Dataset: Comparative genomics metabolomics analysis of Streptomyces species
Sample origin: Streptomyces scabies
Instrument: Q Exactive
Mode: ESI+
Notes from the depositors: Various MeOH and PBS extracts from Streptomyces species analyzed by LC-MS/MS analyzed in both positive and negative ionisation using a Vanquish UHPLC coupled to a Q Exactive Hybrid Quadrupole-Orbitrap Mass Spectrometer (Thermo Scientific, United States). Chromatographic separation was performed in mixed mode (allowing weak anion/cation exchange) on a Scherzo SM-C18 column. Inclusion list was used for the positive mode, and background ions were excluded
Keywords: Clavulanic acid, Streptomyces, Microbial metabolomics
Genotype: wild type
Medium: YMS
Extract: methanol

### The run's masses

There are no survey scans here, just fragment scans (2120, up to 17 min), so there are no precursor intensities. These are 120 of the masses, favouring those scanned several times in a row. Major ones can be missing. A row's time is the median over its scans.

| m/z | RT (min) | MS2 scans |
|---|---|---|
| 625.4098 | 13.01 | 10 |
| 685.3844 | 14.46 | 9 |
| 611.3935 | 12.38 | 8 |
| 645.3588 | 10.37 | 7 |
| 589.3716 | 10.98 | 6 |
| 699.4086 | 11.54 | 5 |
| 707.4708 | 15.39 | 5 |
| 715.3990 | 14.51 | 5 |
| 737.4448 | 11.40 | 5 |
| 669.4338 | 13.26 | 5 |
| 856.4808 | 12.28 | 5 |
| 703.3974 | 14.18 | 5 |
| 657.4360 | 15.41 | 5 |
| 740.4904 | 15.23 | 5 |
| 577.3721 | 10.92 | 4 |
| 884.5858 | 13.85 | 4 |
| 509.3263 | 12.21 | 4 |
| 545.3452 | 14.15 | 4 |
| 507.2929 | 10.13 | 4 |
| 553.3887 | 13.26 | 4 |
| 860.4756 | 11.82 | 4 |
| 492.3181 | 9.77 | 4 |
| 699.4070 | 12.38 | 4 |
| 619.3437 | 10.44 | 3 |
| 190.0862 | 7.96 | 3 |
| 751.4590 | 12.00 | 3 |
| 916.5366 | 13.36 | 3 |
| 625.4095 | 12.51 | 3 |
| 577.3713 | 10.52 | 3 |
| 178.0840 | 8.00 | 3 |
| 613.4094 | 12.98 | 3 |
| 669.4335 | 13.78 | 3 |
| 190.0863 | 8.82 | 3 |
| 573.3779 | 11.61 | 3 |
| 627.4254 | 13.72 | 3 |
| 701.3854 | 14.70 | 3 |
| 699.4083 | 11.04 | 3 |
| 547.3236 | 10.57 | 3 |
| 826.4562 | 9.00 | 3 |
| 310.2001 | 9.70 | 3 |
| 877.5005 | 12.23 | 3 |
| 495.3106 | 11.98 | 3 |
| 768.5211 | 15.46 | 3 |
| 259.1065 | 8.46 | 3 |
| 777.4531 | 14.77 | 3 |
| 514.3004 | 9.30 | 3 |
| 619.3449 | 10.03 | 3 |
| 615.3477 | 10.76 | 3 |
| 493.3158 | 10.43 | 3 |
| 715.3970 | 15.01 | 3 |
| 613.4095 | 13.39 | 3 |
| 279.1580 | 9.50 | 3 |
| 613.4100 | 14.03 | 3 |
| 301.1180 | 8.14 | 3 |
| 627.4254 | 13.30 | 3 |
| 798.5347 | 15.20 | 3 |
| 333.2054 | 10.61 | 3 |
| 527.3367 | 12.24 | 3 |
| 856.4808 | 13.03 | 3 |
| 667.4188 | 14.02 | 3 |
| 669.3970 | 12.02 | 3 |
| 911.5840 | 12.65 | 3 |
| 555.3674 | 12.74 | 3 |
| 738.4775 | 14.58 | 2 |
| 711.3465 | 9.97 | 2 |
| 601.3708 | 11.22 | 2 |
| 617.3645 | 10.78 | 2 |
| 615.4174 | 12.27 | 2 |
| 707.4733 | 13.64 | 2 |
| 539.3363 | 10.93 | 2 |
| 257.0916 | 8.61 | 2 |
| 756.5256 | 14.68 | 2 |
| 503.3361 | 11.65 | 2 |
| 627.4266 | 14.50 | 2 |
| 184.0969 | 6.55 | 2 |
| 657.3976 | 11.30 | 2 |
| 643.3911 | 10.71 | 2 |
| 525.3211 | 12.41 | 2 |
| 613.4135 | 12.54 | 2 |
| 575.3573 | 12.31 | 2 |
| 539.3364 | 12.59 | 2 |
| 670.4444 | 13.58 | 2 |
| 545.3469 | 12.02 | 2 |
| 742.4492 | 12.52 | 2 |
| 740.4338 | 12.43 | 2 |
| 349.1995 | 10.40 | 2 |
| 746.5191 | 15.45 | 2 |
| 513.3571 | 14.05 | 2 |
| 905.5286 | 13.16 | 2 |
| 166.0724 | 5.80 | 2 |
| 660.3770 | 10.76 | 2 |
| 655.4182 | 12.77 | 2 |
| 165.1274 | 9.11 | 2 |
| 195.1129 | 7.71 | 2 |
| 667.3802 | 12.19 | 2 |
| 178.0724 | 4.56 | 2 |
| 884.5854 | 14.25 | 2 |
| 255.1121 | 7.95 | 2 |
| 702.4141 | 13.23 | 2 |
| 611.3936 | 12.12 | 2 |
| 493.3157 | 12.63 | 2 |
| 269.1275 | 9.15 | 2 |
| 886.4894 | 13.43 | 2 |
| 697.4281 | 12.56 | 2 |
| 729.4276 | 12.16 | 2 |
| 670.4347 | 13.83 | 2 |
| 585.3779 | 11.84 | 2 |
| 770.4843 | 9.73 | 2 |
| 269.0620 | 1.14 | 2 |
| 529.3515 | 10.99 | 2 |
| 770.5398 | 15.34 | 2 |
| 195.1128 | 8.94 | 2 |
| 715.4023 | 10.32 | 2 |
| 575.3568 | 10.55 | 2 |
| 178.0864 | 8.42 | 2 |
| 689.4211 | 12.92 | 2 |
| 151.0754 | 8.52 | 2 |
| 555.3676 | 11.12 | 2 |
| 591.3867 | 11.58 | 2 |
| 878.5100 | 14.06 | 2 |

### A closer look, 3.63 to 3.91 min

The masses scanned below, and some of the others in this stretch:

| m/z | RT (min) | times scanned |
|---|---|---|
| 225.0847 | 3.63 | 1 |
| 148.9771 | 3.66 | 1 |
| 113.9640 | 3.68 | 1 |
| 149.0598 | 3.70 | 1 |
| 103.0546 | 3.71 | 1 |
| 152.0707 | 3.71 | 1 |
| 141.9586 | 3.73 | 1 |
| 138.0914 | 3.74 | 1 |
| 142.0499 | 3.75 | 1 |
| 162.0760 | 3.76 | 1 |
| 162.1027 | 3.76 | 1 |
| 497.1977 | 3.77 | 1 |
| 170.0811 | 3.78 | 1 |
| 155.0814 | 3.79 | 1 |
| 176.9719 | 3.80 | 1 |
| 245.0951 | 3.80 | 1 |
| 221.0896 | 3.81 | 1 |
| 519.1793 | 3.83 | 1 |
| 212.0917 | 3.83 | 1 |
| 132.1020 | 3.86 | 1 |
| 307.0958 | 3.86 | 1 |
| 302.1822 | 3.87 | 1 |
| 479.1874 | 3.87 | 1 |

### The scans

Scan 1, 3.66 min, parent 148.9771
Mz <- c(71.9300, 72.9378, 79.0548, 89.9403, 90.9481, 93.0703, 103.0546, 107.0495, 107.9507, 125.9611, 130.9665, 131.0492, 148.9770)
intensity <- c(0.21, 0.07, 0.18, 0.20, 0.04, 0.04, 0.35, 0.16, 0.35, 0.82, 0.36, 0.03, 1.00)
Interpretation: Probably not a sample metabolite as such: iron adduct ion, FeC2H7NO3+.

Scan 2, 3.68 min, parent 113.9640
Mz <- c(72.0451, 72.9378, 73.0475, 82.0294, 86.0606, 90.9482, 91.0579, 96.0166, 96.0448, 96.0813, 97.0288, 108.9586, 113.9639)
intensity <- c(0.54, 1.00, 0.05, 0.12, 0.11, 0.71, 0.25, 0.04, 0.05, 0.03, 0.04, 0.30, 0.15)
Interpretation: Likely inorganic or metal-containing ion.

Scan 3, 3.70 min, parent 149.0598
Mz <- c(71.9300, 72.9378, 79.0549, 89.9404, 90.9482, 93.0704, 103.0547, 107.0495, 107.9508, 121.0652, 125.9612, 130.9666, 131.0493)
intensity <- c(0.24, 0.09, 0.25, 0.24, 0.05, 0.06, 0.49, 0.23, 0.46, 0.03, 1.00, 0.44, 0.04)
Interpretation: Losses from the precursor: C2H2O to 107.0495, CH2O2 to 103.0547. C9H9O2+; most likely C9H8O2 as [M+H]+. No structure assigned. Much of the strong signal is not assigned to this ion.

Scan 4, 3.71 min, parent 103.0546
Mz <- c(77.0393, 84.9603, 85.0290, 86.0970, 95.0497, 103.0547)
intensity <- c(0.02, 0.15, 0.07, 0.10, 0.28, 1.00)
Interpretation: Unassigned.

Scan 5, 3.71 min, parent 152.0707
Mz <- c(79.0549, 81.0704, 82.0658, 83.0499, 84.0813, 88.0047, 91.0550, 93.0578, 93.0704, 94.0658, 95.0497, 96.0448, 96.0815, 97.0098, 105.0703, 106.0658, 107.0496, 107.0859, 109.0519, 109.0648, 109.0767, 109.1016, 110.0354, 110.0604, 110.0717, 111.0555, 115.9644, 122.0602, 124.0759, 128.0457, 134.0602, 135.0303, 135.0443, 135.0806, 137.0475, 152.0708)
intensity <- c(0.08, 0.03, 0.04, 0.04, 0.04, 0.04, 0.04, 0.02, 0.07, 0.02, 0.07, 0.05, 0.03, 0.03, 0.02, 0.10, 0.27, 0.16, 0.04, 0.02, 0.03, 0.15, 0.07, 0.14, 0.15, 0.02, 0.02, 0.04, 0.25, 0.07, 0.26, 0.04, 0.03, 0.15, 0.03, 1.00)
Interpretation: Losses from the precursor: H2O to 134.0602, CO to 124.0759, C2H2O to 110.0604, CH3NO to 107.0496. C8H10NO2+; most likely C8H9NO2 as [M+H]+. No structure assigned.

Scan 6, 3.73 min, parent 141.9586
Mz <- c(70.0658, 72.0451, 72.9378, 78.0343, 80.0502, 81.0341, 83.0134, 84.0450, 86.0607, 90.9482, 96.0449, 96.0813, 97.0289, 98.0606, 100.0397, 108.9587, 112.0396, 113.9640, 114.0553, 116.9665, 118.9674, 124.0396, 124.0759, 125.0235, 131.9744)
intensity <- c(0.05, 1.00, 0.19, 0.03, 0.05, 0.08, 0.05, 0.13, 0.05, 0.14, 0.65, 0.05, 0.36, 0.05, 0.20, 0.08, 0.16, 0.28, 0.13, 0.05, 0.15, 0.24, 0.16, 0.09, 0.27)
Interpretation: Likely inorganic or metal-containing ion. This scan alone may not settle the call.

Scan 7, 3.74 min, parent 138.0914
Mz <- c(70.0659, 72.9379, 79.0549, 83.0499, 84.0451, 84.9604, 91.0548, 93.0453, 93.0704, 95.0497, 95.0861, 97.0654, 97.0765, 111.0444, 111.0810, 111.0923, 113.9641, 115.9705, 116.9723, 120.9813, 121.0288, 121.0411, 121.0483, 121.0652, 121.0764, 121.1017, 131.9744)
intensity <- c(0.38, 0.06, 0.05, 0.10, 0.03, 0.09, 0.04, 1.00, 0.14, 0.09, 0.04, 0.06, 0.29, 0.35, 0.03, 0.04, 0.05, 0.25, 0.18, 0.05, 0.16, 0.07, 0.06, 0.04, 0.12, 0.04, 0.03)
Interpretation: Losses from the precursor: CH3NO to 93.0704. Tentative composition C8H12NO+. Much of the strong signal is not assigned to this ion.

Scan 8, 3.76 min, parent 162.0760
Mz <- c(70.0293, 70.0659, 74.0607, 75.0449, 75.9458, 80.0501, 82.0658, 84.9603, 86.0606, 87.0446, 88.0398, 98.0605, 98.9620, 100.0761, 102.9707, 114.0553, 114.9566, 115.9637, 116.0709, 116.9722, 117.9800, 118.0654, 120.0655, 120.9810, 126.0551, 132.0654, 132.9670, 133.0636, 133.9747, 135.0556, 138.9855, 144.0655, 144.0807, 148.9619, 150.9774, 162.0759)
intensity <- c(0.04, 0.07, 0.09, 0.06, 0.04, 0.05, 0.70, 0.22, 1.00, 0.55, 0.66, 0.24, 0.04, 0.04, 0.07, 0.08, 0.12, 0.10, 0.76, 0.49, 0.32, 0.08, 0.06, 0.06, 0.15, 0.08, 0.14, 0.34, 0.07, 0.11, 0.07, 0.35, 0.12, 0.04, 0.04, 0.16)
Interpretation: Composition C6H12NO4+; not identified further.

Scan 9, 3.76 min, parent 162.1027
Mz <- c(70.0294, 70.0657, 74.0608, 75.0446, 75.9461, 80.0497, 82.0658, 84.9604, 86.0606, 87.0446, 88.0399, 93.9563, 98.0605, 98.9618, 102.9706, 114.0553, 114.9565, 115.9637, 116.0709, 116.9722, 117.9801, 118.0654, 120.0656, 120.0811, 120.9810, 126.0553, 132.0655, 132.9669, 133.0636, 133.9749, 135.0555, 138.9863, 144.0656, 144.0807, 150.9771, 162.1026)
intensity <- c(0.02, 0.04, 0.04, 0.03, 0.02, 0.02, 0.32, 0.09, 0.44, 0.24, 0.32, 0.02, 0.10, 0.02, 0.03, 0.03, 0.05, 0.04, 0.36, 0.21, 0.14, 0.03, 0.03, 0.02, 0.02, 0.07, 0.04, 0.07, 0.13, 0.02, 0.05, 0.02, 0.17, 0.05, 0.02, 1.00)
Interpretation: Fragments with one fitting formula: 118.0654 C8H8N+, 70.0657 C4H8N+.

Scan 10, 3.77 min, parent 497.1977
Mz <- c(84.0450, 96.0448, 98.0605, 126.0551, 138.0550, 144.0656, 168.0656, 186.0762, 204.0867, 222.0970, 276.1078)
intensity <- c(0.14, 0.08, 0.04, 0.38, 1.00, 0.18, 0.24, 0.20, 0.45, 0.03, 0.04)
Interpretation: Neutral formula C19H32N2O13 ([M+H]+); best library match (NAG)(NAM)-None, SMILES CC(=O)NC1C(OC2C(CO)OC(O)C(NC(C)=O)C2OC(C)C(=O)O)OC(CO)C(O)C1O. Compound class: Organic oxygen compounds / Organooxygen compounds.

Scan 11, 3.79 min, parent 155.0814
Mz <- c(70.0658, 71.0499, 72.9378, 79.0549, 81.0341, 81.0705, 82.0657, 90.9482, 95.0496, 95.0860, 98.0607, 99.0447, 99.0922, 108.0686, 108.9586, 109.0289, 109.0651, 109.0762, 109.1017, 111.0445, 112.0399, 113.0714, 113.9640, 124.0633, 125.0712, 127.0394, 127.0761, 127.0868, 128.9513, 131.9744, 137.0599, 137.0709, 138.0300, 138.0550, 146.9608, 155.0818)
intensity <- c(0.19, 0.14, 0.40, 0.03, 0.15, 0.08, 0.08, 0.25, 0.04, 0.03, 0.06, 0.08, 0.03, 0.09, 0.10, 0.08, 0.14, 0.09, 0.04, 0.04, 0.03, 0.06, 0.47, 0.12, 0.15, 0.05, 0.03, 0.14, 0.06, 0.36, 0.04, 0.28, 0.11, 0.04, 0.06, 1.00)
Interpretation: Losses from the precursor: H2O to 137.0709, CO to 127.0868, CH2O to 125.0712, CH2O2 to 109.0762. C7H11N2O2+; most likely C7H10N2O2 as [M+H]+. No structure assigned.

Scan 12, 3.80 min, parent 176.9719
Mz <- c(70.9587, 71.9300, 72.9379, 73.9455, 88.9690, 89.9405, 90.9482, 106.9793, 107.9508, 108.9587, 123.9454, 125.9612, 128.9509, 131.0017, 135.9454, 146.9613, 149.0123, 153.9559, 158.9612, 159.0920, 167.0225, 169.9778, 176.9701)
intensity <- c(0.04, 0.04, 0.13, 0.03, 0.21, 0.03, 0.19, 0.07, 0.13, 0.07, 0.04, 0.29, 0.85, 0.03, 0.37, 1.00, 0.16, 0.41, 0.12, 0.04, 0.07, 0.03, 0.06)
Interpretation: Likely inorganic or metal-containing ion.

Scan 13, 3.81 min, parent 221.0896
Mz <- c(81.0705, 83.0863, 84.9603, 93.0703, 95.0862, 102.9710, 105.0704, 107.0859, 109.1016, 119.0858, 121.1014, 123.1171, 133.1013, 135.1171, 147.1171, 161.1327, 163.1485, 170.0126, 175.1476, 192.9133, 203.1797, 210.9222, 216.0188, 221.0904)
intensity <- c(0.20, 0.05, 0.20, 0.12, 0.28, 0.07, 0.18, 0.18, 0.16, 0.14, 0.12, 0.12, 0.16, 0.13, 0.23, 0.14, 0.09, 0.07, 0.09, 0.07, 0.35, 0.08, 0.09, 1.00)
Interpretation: Composition C9H14N2NaO3+; not identified further. Another ion of the same compound would help confirm this.

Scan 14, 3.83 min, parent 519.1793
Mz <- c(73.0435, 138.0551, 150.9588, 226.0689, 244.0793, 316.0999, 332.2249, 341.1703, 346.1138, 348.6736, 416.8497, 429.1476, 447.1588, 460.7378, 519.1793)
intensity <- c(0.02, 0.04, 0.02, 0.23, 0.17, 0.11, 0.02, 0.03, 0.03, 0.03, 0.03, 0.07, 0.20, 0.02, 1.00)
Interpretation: Comes out with scan 10, and the two masses fit one molecule, C19H32N2O13, as [M+H]+ there and [M+Na]+ here. Losses from the precursor: C8H13NO5 to 316.0999. Likely (NAG)(NAM)-None, CC(=O)NC1C(OC2C(CO)OC(O)C(NC(C)=O)C2OC(C)C(=O)O)OC(CO)C(O)C1O (C19H32N2O13, [M+Na]+). Likely class: Organooxygen compounds.
Possible structures for C19H32N2O13 [M+Na]+ (probability):
- (NAG)(NAM)-None, CC(=O)NC1C(OC2C(CO)OC(O)C(NC(C)=O)C2OC(C)C(=O)O)OC(CO)C(O)C1O 72%
- CC(=O)NC(C=O)C(OC(C)C(=O)O)C(OC1OC(CO)C(O)C(O)C1NC(C)=O)C(O)CO 10%
- beta-MurNAc-(1->4)-GlcpNAc, CC(=O)NC1C(O)OC(CO)C(OC2OC(CO)C(O)C(OC(C)C(=O)O)C2NC(C)=O)C1O 3%
- something else 15%

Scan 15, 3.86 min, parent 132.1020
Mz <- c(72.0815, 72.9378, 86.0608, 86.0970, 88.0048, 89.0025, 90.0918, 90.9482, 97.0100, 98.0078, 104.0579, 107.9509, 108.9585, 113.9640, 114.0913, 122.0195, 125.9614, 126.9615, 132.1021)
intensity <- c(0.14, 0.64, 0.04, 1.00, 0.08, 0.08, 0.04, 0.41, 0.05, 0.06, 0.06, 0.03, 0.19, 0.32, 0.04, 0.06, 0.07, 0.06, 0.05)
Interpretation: Losses from the precursor: CH2O2 to 86.0970, C2H4O2 to 72.0815. [M+H]+ of C6H13NO2; a weak lead is Leucine, CC(C)CC(N)C(=O)O or something close to it. Much of the strong signal is not assigned to this ion.

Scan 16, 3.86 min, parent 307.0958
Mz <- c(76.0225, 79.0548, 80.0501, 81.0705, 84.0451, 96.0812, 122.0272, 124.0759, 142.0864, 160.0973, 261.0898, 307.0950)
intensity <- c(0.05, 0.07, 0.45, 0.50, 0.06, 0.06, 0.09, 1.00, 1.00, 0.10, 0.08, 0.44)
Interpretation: C11H19N2O6S+; most likely C11H18N2O6S as [M+H]+. No structure assigned. Likely class: Carboxylic acids and derivatives.

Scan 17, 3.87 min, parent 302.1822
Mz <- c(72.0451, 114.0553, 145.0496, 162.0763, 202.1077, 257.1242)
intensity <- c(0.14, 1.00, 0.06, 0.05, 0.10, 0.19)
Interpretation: Losses from the precursor: C2H7N to 257.1242. C12H24N5O4+; most likely C12H23N5O4 as [M+H]+. No structure assigned. Likely class: Carboxylic acids and derivatives. This scan alone may not settle the call.

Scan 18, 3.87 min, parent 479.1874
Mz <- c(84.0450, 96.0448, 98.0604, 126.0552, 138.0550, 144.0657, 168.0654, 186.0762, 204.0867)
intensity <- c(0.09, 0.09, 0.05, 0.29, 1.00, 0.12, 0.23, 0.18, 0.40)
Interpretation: [M+H-H2O]+ of C19H32N2O13; probably (NAG)(NAM)-None, CC(=O)NC1C(OC2C(CO)OC(O)C(NC(C)=O)C2OC(C)C(=O)O)OC(CO)C(O)C1O or a near isomer. Likely class: Organooxygen compounds.
Possible structures (probability):
- (NAG)(NAM)-None, CC(=O)NC1C(OC2C(CO)OC(O)C(NC(C)=O)C2OC(C)C(=O)O)OC(CO)C(O)C1O as [M+H-H2O]+ 26%
- (NAG)(anNAM)-None, CC(=O)NC1C(OC2C3COC(O3)C(NC(C)=O)C2OC(C)C(=O)O)OC(CO)C(O)C1O as [M+H]+ 7%
- beta-MurNAc-(1->4)-GlcpNAc, CC(=O)NC1C(O)OC(CO)C(OC2OC(CO)C(O)C(OC(C)C(=O)O)C2NC(C)=O)C1O as [M+H-H2O]+ 7%
- CC(=O)NC1C(OC(=O)C(C)OC2C(O)C(CO)OC(O)C2NC(C)=O)OC(CO)C(O)C1O as [M+H-H2O]+ 3%
- something else 57%

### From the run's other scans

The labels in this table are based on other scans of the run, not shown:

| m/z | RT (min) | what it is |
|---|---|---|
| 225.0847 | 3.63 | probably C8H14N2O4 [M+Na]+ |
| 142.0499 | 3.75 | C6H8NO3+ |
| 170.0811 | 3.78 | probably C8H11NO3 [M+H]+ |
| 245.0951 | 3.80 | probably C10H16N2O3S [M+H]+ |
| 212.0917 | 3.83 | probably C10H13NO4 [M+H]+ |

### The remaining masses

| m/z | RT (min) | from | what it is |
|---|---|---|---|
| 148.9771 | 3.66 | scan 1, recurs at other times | probably an iron adduct ion (perhaps background, or a peak's tail) |
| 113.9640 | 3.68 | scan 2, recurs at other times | probably an inorganic or metal-containing ion (perhaps background, or a peak's tail) |
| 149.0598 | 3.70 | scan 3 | probably C9H8O2 [M+H]+ (the spectrum may be mixed) |
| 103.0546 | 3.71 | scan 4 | no label |
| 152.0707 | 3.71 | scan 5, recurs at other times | probably C8H9NO2 [M+H]+ (perhaps background, or a peak's tail) |
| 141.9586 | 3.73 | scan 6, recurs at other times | probably an inorganic or metal-containing ion (perhaps background, or a peak's tail) |
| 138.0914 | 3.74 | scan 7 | tentatively C8H12NO+ (the spectrum may be mixed) |
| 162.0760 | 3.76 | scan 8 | C6H12NO4+ |
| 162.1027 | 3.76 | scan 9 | no label |
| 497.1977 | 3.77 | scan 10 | putatively (NAG)(NAM)-None, C19H32N2O13 [M+H]+ |
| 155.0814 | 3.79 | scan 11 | probably C7H10N2O2 [M+H]+ |
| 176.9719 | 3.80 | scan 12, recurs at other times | probably an inorganic or metal-containing ion (perhaps background, or a peak's tail) |
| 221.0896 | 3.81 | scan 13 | probably C9H14N2NaO3+ |
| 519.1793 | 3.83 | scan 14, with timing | probably [M+Na]+ of the molecule that gives 497.1977 (putatively (NAG)(NAM)-None) |
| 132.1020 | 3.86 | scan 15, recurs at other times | tentatively Leucine or an isomer, C6H13NO2 [M+H]+ (the spectrum may be mixed) (perhaps background, or a peak's tail) |
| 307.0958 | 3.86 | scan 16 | probably C11H18N2O6S [M+H]+ |
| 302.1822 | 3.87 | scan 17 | probably C12H23N5O4 [M+H]+ |
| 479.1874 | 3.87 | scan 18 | likely (NAG)(NAM)-None or an isomer, C19H32N2O13 [M+H-H2O]+ |

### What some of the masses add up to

- At 3.77 min, 2 masses probably come from one molecule, putatively (NAG)(NAM)-None (C19H32N2O13): 497.1977 [M+H]+ and 519.1793 [M+Na]+.